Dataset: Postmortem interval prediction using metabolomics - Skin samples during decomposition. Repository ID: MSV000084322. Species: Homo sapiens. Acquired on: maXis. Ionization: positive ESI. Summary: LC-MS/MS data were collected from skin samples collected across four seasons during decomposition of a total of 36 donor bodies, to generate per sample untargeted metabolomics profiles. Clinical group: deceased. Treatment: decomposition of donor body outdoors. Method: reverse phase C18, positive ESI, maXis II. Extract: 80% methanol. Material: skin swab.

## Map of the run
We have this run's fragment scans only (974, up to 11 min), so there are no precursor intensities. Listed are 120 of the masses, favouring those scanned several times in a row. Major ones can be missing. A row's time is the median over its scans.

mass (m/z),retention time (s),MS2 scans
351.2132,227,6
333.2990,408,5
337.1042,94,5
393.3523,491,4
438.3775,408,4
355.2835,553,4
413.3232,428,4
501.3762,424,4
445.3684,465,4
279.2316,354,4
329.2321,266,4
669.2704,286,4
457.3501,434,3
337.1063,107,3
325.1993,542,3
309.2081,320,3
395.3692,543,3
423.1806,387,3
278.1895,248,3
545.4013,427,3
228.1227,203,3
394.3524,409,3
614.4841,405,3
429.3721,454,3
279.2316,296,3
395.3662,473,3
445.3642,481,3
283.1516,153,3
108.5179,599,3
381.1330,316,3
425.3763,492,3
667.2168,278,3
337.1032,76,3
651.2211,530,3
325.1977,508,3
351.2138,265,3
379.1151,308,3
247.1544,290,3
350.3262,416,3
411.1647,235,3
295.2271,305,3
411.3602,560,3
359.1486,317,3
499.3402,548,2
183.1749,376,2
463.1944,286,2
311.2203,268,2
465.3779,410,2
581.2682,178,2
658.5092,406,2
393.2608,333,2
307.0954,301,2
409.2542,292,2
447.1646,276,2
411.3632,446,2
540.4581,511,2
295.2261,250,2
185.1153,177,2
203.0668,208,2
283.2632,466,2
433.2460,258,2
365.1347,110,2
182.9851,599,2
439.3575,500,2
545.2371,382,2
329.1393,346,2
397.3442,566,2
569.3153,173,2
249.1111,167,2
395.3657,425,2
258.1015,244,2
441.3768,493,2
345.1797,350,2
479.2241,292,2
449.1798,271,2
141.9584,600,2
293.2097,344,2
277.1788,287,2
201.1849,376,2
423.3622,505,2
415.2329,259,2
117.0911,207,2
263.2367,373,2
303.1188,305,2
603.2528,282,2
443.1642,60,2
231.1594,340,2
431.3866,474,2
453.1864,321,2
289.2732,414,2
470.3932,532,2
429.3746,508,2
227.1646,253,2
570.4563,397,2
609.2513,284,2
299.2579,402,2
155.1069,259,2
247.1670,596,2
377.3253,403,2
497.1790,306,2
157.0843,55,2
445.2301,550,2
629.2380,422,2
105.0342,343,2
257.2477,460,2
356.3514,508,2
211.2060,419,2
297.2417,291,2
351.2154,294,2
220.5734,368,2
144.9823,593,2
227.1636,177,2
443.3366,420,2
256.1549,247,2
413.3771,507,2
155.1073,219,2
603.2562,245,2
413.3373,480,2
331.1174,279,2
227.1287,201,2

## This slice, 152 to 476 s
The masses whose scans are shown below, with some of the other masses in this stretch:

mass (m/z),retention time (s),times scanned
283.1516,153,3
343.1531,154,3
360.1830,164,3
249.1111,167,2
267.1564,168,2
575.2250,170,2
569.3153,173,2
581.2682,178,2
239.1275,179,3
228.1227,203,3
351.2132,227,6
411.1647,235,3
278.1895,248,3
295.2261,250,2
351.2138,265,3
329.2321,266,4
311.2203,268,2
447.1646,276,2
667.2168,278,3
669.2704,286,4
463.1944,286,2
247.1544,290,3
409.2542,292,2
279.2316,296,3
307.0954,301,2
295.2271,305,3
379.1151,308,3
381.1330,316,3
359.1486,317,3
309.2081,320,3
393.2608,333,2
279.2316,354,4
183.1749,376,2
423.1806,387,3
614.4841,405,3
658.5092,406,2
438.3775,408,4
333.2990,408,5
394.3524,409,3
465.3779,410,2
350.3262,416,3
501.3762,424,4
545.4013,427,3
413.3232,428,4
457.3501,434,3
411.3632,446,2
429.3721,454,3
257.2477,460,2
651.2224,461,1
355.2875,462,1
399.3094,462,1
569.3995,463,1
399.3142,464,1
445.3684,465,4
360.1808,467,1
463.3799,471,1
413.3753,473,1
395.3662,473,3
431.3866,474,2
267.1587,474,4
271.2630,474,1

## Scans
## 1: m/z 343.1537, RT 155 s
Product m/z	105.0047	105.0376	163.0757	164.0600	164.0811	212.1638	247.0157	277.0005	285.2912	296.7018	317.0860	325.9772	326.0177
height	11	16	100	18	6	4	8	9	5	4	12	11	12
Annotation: [M+H]+ of C20H22O5; best candidate, uncertain: Di(propylene glycol) dibenzoate, CC(COCC(C)OC(=O)c1ccccc1)OC(=O)c1ccccc1. A better scan would help confirm this.
Peak formulas, by exact mass: 163.0757 = C10H11O2+
Candidates for C20H22O5 [M+H]+, with the chance of each: Di(propylene glycol) dibenzoate, CC(COCC(C)OC(=O)c1ccccc1)OC(=O)c1ccccc1 (59%); 2-(2-benzoyloxypropoxy)propyl benzoate, CC(COC(=O)c1ccccc1)OCC(C)OC(=O)c1ccccc1 (8%); 3-(3-benzoyloxypropoxy)propyl benzoate, O=C(OCCCOCCCOC(=O)c1ccccc1)c1ccccc1 (4%); something else (29%)

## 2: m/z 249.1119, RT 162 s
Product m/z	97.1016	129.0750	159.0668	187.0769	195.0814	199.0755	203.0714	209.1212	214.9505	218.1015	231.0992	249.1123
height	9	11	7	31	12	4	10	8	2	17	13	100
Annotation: Tentative composition C14H17O4+.
Peak formulas, by exact mass: 249.1123 = precursor; 231.0992 = C14H15O3+ loss of H2O; 203.0714 = C12H11O3+ loss of C2H6O; 199.0755 = C13H11O2+; 195.0814 = C14H11O+ loss of 3 H2O; 187.0769 = C12H11O2+ loss of C2H6O2; 159.0668 = C7H11O4+ loss of C7H6; 97.1016 = C7H13+
Candidates for C14H16O4 [M+H]+, with the chance of each: O=C1C=CC=C2CCC3(O)CC12CC31OCCO1 (11%); something else (89%)

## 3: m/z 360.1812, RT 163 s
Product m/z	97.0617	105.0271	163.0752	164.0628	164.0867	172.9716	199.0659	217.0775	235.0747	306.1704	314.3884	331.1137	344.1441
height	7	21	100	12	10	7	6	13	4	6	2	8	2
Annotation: [M+NH4]+ of C20H22O5; a weak lead is Di(propylene glycol) dibenzoate, CC(COCC(C)OC(=O)c1ccccc1)OC(=O)c1ccccc1 or something close to it. A better scan would help confirm this.
Peak formulas, by exact mass: 306.1704 = C17H24NO4+ loss of C3H2O; 163.0752 = C10H11O2+
Candidates for C20H22O5 [M+NH4]+, with the chance of each: Di(propylene glycol) dibenzoate, CC(COCC(C)OC(=O)c1ccccc1)OC(=O)c1ccccc1 (26%); 2-(2-benzoyloxypropoxy)propyl benzoate, CC(COC(=O)c1ccccc1)OCC(C)OC(=O)c1ccccc1 (9%); 2-(1-benzoyloxypropan-2-yloxy)propyl benzoate, CC(COC(=O)c1ccccc1)OC(C)COC(=O)c1ccccc1 (8%); 3-(3-benzoyloxypropoxy)propyl benzoate, O=C(OCCCOCCCOC(=O)c1ccccc1)c1ccccc1 (6%); something else (51%)

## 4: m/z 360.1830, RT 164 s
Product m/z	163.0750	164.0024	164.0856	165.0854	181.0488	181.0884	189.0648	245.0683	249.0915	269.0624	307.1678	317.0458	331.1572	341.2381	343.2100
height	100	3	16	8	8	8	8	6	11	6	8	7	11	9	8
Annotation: [M+NH4]+ of C20H22O5; a weak lead is Di(propylene glycol) dibenzoate, CC(COCC(C)OC(=O)c1ccccc1)OC(=O)c1ccccc1 or something close to it. A better scan would help confirm this.
Peak formulas, by exact mass: 331.1572 = C19H23O5+ loss of CH3N; 249.0915 = C17H13O2+; 181.0488 = C9H9O4+; 163.0750 = C10H11O2+
Candidates for C20H22O5 [M+NH4]+, with the chance of each: Di(propylene glycol) dibenzoate, CC(COCC(C)OC(=O)c1ccccc1)OC(=O)c1ccccc1 (23%); 2-(2-benzoyloxypropoxy)propyl benzoate, CC(COC(=O)c1ccccc1)OCC(C)OC(=O)c1ccccc1 (8%); 2-(1-benzoyloxypropan-2-yloxy)propyl benzoate, CC(COC(=O)c1ccccc1)OC(C)COC(=O)c1ccccc1 (7%); 3-(3-benzoyloxypropoxy)propyl benzoate, O=C(OCCCOCCCOC(=O)c1ccccc1)c1ccccc1 (6%); something else (56%)

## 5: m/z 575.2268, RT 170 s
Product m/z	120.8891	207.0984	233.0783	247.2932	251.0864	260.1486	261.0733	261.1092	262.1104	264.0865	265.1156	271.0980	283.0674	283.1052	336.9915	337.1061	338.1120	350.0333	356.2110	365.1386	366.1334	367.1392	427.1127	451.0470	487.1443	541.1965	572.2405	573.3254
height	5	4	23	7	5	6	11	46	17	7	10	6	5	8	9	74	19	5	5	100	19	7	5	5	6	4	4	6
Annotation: Ion C31H36NaO9+, likely [M+Na]+ of C31H36O9; structure open.
Peak formulas, by exact mass: 427.1127 = C24H20NaO6+; 283.1052 = C10H19O9+; 271.0980 = C16H15O4+; 261.1092 = C13H18NaO4+; 233.0783 = C11H14NaO4+; 207.0984 = C10H16NaO3+

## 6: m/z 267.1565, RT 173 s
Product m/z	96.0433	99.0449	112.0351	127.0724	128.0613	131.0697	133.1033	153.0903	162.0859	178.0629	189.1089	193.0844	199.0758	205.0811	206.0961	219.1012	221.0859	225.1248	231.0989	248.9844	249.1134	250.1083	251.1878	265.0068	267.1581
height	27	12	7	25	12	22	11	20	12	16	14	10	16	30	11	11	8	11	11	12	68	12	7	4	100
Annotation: Tentative composition C15H23O4+. A better scan would help confirm this.

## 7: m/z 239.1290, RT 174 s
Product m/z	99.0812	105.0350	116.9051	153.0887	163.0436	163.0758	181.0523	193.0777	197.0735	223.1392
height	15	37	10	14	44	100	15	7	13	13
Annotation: Ion C13H19O4+, likely [M+H]+ of C13H18O4; structure open. A better scan would help confirm this.
Peak formulas, by exact mass: 163.0758 = C10H11O2+ loss of C3H8O2; 105.0350 = C7H5O+; 99.0812 = C6H11O+
Candidates for C13H18O4 [M+H]+, with the chance of each: 1-(2-hydroxypropoxy)propan-2-yl benzoate, CC(O)COCC(C)OC(=O)c1ccccc1 (17%); 1-(1-hydroxypropan-2-yloxy)propan-2-yl benzoate, CC(CO)OCC(C)OC(=O)c1ccccc1 (8%); 2-(2-hydroxypropoxy)propyl benzoate, CC(O)COC(C)COC(=O)c1ccccc1 (8%); 3-(3-hydroxypropoxy)propyl benzoate, O=C(OCCCOCCCO)c1ccccc1 (5%); 2-(1-hydroxypropan-2-yloxy)propyl benzoate, CC(CO)OC(C)COC(=O)c1ccccc1 (4%); something else (58%)

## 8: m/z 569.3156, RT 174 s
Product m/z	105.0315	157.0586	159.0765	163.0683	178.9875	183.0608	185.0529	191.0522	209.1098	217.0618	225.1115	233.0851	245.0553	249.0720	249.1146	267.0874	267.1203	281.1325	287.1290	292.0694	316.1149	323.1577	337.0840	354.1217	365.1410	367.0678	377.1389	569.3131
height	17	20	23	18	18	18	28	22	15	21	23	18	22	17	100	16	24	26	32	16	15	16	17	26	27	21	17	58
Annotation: Tentative composition C24H50NaO13+. Another ion of the same compound would help confirm this.

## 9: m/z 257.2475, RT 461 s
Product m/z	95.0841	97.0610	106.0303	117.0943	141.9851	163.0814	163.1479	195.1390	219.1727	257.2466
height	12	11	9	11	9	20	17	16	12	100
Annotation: Tentative composition C16H33O2+.

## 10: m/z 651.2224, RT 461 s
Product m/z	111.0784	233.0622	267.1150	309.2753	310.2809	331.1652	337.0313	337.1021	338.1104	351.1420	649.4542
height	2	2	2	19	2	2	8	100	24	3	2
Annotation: Composition C36H36NaO10+; not identified further. A better scan would help confirm this.

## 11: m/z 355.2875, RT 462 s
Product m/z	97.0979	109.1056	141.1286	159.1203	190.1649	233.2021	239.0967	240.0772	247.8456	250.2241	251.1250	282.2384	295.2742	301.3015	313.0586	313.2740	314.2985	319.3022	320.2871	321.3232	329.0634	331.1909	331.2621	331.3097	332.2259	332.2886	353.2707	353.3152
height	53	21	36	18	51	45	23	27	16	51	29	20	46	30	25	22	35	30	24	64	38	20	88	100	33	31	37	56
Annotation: Tentative composition C21H39O4+. A better scan would help confirm this. Some main peaks are unassigned, so the spectrum may be mixed.

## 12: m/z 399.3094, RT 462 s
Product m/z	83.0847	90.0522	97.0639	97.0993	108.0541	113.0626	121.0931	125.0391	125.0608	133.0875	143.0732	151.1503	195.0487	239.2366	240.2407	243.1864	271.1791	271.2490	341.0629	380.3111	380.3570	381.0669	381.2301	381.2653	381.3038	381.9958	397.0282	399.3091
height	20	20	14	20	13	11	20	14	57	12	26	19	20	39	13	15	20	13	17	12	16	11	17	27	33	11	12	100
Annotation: Tentative composition C23H43O5+.

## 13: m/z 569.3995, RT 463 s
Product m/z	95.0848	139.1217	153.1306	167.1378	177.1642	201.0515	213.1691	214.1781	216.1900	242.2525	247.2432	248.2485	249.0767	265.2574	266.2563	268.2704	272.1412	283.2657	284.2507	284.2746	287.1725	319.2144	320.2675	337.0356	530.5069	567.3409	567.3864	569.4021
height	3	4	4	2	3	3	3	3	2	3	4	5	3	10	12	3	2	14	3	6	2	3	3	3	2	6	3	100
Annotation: Composition C30H58NaO8+; not identified further. Another ion of the same compound would help confirm this.

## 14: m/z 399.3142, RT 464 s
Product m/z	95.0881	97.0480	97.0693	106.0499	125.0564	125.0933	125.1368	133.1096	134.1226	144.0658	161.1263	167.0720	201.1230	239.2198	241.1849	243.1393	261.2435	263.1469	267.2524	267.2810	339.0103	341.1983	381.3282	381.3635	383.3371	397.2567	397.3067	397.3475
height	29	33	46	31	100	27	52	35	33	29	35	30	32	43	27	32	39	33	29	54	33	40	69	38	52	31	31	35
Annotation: Tentative composition C23H43O5+. A better scan would help confirm this. Some main peaks are unassigned, so the spectrum may be mixed.

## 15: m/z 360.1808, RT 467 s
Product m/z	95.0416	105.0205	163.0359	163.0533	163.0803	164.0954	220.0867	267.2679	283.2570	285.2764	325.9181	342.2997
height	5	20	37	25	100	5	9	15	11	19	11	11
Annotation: Composition C20H26NO5+; not identified further. A better scan would help confirm this. Some main peaks are unassigned, so the spectrum may be mixed.

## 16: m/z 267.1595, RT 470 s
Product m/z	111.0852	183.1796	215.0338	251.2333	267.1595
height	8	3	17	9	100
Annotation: Tentative composition C15H23O4+. A better scan would help confirm this.

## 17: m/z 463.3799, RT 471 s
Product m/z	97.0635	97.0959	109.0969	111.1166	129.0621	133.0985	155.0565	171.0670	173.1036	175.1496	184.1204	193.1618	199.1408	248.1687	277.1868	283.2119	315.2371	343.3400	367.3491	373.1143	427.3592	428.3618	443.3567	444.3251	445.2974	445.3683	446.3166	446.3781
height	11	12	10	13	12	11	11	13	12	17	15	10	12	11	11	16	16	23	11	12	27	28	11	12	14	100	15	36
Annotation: Tentative composition C29H51O4+. A better scan would help confirm this.
Peak formulas, by exact mass: 445.3683 = C29H49O3+ loss of H2O; 427.3592 = C29H47O2+ loss of 2 H2O; 343.3400 = C25H43+; 175.1496 = C13H19+; 171.0670 = C8H11O4+; 111.1166 = C8H15+; 97.0635 = C6H9O+

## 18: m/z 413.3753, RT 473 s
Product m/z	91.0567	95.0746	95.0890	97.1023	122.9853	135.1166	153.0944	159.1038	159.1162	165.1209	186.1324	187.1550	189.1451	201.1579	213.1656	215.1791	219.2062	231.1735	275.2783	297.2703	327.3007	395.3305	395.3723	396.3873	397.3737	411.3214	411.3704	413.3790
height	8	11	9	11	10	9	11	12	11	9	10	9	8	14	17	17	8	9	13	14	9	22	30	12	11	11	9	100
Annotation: Composition C29H49O+; not identified further. A better scan would help confirm this.

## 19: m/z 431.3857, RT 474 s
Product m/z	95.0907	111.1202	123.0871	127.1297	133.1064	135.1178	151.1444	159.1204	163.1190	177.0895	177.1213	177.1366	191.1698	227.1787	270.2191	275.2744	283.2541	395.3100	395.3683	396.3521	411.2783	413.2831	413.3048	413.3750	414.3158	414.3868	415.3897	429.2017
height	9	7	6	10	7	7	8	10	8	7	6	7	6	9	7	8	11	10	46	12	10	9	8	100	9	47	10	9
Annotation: Tentative composition C29H51O2+.
Peak formulas, by exact mass: 413.3750 = C29H49O+ loss of H2O; 395.3683 = C29H47+ loss of 2 H2O; 275.2744 = C20H35+; 227.1787 = C17H23+; 177.0895 = C11H13O2+; 135.1178 = C10H15+

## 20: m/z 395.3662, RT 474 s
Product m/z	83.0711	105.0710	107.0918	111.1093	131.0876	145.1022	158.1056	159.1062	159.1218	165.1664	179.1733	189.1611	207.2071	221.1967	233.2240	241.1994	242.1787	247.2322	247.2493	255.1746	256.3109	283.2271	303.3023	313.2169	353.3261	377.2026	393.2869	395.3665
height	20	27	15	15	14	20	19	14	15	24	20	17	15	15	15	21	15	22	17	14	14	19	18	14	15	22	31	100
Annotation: Tentative composition C29H47+. A better scan would help confirm this. Some main peaks are unassigned, so the spectrum may be mixed.

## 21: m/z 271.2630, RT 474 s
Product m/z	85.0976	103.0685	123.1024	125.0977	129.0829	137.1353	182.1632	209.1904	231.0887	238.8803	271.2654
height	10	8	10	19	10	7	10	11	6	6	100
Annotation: Tentative composition C17H35O2+.

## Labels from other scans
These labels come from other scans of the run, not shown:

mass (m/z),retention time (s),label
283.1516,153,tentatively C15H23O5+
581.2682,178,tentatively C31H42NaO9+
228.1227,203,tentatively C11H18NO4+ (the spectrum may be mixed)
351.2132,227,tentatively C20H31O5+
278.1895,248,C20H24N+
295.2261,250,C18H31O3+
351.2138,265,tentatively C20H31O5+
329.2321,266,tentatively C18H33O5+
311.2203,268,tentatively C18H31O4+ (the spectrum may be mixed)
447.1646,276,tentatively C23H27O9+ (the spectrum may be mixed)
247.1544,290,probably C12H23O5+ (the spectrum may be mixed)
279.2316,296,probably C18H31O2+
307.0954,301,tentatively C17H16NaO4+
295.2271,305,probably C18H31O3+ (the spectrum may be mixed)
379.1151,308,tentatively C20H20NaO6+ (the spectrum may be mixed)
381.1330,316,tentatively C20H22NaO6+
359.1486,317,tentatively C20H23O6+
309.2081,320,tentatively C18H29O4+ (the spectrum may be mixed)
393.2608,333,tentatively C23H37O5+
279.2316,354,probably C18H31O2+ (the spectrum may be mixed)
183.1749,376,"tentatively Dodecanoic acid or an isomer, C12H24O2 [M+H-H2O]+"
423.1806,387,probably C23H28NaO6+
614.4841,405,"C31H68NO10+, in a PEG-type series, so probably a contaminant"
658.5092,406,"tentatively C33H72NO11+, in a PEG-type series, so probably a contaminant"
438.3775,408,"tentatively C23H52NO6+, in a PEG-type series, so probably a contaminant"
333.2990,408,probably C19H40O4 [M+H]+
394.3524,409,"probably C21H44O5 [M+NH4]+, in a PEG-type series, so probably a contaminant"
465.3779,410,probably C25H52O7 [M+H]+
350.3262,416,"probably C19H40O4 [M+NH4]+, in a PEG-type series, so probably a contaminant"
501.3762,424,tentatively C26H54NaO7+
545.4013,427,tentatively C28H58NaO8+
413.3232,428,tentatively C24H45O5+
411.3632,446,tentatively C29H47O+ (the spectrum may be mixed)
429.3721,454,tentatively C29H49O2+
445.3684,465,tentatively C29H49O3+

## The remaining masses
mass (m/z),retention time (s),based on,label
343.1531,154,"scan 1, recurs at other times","tentatively Di(propylene glycol) dibenzoate, C20H22O5 [M+H]+, usually a lab contaminant (perhaps background, or a peak's tail)"
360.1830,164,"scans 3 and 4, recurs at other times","tentatively Di(propylene glycol) dibenzoate or an isomer, C20H22O5 [M+NH4]+, usually a lab contaminant (perhaps background, or a peak's tail)"
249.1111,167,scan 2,tentatively C14H17O4+
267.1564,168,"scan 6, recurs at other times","tentatively C15H23O4+ (perhaps background, or a peak's tail)"
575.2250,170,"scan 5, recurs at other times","probably C31H36O9 [M+Na]+ (perhaps background, or a peak's tail)"
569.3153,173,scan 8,tentatively C24H50NaO13+
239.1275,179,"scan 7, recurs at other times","probably C13H18O4 [M+H]+ (perhaps background, or a peak's tail)"
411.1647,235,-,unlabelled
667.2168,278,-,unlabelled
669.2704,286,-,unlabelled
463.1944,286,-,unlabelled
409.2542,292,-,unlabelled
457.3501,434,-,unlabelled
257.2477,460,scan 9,tentatively C16H33O2+
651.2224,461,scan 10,probably C36H36NaO10+
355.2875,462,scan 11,tentatively C21H39O4+ (the spectrum may be mixed)
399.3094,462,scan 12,tentatively C23H43O5+
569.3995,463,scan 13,probably C30H58NaO8+
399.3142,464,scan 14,tentatively C23H43O5+ (the spectrum may be mixed)
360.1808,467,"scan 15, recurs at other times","probably C20H26NO5+ (the spectrum may be mixed) (perhaps background, or a peak's tail)"
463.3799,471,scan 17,tentatively C29H51O4+
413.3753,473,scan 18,probably C29H49O+
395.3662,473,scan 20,tentatively C29H47+ (the spectrum may be mixed)
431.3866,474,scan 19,tentatively C29H51O2+
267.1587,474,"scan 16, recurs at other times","tentatively C15H23O4+ (perhaps background, or a peak's tail)"
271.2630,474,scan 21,tentatively C17H35O2+